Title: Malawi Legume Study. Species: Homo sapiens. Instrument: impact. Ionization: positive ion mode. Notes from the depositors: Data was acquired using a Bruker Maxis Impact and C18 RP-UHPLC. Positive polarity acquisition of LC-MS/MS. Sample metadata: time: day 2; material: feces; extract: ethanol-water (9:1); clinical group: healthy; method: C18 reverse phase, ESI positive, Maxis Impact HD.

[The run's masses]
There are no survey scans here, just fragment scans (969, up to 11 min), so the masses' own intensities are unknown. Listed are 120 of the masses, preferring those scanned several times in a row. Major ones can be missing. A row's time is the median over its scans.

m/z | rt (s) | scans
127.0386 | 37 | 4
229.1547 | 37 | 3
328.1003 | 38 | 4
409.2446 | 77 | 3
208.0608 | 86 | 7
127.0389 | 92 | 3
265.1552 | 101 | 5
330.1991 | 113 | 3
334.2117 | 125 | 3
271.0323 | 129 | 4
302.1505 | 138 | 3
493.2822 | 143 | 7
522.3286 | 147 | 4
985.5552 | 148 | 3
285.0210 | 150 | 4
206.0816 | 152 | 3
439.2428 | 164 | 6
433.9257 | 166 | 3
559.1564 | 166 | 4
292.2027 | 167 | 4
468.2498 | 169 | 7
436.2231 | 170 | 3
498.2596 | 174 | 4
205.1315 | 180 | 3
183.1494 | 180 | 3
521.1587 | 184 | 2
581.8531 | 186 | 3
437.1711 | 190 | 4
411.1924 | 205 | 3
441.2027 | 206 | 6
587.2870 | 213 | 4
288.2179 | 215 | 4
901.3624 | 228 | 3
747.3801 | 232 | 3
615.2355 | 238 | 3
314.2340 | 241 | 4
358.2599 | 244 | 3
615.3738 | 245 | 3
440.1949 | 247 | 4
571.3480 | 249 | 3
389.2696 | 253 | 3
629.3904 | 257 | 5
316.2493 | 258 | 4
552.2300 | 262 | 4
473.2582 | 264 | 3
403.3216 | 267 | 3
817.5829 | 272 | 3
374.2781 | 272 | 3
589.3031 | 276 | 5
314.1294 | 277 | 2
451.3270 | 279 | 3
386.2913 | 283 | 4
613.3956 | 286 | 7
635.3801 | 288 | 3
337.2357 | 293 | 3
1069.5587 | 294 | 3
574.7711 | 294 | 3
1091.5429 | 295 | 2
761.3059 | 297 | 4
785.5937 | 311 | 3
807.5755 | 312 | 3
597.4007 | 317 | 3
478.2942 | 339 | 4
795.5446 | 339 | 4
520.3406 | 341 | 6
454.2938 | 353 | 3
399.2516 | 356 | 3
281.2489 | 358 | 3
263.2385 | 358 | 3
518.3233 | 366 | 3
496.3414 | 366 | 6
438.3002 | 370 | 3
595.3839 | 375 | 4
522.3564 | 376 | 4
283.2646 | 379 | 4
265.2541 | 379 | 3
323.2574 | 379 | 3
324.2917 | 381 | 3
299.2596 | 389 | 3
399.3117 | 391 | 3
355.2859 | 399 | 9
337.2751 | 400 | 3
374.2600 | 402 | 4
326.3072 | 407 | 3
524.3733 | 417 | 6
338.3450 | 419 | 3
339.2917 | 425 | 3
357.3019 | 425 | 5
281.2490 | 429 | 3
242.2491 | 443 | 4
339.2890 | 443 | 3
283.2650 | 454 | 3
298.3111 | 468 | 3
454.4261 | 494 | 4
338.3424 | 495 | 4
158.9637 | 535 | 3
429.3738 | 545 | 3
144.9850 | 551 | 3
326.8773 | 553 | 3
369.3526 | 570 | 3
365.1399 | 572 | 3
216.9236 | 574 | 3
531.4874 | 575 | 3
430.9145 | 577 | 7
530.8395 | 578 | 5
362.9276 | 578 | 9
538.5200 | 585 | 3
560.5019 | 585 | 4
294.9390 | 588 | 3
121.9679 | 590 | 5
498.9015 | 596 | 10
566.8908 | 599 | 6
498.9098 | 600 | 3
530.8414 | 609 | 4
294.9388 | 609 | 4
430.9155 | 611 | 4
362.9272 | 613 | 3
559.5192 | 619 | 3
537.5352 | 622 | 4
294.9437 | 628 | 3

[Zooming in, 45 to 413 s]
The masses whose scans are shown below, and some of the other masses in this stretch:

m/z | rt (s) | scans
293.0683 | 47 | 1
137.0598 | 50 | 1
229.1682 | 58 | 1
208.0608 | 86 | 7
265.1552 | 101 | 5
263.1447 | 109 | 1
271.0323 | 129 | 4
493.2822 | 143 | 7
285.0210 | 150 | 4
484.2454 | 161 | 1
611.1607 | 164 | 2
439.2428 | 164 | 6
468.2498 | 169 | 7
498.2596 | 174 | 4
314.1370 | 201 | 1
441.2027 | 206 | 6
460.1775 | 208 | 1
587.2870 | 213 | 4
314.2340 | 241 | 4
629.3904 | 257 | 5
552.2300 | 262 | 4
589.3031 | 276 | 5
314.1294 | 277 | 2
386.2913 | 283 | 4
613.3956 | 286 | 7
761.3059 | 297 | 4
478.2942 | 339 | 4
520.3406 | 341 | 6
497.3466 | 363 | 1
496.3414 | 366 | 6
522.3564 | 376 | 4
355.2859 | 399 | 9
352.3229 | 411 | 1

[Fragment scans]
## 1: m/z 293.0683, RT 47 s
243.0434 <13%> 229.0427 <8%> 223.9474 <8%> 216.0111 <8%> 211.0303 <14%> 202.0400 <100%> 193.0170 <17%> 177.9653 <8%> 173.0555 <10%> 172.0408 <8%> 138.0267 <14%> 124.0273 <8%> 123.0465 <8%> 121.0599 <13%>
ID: No annotation.

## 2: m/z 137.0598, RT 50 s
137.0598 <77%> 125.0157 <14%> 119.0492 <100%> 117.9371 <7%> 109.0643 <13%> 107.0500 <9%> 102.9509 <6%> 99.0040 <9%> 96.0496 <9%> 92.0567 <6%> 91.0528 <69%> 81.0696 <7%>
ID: Likely formula C8H8O2 ([M+H]+, ion C8H9O2+). A better scan would help confirm this. (p = 0.88).
Fragment ions:
- 81.0696: C6H9+ (loss of C2O2)
- 107.0500: C7H7O+ (loss of CH2O)
- 109.0643: C7H9O+ (loss of CO)
- 119.0492: C8H7O+ (loss of H2O)
- 137.0598: precursor
Possible structures for C8H8O2 [M+H]+ (probability):
- 45% 2'-Hydroxyacetophenone, CC(=O)c1ccccc1O
- 11% Phenylacetic acid, O=C(O)Cc1ccccc1
- 4% 1-[5-(hydroxymethylidene)cyclopenta-1,3-dien-1-yl]ethanone, CC(=O)C1=CC=CC1=CO
- 40% not listed

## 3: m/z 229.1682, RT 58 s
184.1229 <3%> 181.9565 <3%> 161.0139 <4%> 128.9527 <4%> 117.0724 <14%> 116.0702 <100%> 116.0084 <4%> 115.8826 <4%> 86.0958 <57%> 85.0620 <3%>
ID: Low-mass fragments fit 86.0958 C5H12N+. Often a marker: 86.0958 (leucine or isoleucine immonium); isomers are possible.

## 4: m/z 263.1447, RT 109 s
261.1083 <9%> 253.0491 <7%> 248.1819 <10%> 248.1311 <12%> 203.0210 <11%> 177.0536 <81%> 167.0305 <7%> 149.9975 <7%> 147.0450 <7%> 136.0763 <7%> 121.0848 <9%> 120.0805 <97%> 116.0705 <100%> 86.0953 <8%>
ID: Low-mass fragments fit 86.0953 C5H12N+.

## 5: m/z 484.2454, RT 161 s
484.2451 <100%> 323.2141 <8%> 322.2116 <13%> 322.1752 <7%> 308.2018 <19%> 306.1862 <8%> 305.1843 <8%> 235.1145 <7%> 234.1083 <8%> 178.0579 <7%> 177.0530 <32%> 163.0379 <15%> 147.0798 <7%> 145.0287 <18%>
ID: Likely formula C26H33N3O6 ([M+H]+, ion C26H34N3O6+). (p = 0.87).
Fragment ions:
- 145.0287: C9H5O2+
- 147.0798: C10H11O+
- 234.1083: C8H16N3O5+
- 305.1843: C17H25N2O3+
- 306.1862: C21H24NO+
- 308.2018: C21H26NO+
- 322.1752: C16H24N3O4+
- 322.2116: C17H28N3O3+
- 323.2141: C21H27N2O+
- 484.2451: precursor
Possible structures for C26H33N3O6 [M+H]+ (probability):
- 32% Caffeoyl,feruloyl-spermidine, COc1cc(C=CC(=O)NCCCCNCCCNC(=O)C=Cc2ccc(O)c(O)c2)ccc1O
- 10% COc1cc(C=CC(=O)NCCCNCCCCNC(=O)C=Cc2ccc(O)c(O)c2)ccc1O (in silico)
- 58% not listed

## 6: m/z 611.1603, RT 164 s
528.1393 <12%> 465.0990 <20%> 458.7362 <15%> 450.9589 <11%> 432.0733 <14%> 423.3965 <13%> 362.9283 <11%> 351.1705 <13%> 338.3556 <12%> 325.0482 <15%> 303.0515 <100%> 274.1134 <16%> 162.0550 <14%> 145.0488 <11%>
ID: Composition C27H31O16+; not identified further. Some main peaks are unassigned, so the spectrum may be mixed.

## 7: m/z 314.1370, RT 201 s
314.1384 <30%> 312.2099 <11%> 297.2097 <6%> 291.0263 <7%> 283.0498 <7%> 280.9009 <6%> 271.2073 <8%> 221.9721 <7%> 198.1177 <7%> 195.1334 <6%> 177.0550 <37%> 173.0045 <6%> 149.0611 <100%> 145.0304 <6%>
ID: Best ion formula, uncertain: C18H20NO4+. A better scan would help confirm this. (p = 0.80).
Fragment ions:
- 149.0611: C9H9O2+
- 177.0550: C10H9O3+
- 314.1384: precursor

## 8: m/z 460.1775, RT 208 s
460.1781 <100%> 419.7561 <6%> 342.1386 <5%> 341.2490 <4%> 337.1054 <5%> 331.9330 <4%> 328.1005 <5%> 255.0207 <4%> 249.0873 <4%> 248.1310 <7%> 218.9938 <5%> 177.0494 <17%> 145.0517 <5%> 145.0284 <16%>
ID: Best ion formula, uncertain: C27H26NO6+. A better scan would help confirm this.

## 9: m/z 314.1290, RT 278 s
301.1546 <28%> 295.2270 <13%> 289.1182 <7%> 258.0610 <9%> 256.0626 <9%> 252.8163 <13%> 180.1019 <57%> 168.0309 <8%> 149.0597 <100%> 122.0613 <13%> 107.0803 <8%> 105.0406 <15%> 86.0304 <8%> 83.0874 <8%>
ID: Low-mass fragments fit 122.0613 C7H8NO+, 107.0803 C3H11N2O2+.

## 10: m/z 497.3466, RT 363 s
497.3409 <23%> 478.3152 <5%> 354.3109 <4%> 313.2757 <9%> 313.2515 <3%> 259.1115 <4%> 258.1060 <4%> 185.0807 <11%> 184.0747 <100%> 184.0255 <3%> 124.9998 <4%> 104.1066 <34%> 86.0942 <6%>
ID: Composition C24H51NO7P+; not identified further. What was isolated is the M+1 isotope of that ion. (p = 0.93)

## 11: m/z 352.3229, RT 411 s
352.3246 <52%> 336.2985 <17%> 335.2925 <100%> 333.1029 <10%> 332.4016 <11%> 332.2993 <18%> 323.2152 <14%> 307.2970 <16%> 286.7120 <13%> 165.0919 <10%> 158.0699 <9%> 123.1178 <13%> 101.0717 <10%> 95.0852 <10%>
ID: Candidate ion formulas, none certain: C22H42NO2+ 0.65. The first would be C22H41NO2 as [M+H]+. Assuming C22H42NO2+: peaks explained: 335.2925 C22H39O2+, 165.0919 C10H13O2+, 123.1178 C9H15+, 95.0852 C7H11+.

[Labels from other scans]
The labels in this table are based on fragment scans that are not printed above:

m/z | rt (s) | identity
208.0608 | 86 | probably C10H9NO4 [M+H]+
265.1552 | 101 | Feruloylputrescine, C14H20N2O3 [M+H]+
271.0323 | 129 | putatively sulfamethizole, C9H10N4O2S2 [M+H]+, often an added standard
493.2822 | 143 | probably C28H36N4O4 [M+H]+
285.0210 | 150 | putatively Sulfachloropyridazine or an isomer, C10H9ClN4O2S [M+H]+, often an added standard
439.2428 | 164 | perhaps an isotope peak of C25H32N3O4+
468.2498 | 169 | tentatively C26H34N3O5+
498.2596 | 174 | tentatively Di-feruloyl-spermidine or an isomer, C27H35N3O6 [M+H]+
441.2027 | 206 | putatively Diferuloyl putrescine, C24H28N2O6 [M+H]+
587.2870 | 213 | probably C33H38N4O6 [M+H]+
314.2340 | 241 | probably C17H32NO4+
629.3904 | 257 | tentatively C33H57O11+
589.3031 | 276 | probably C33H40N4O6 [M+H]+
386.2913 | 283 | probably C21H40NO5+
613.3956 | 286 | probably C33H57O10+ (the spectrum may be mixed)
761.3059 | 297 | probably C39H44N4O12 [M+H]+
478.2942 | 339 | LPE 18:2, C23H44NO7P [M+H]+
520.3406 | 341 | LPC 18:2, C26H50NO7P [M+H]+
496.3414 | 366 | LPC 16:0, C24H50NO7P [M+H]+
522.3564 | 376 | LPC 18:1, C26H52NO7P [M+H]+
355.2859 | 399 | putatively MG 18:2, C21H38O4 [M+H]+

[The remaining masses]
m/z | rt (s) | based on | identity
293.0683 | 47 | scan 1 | no label
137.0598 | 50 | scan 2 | probably C8H8O2 [M+H]+
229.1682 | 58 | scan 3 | no label
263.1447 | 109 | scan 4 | no label
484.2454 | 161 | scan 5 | probably C26H33N3O6 [M+H]+
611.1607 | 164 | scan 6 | probably C27H31O16+ (the spectrum may be mixed)
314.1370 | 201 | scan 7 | tentatively C18H20NO4+
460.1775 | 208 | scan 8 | tentatively C27H26NO6+
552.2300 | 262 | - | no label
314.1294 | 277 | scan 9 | no label
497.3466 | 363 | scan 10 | perhaps an isotope peak of C24H51NO7P+
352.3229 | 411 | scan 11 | no label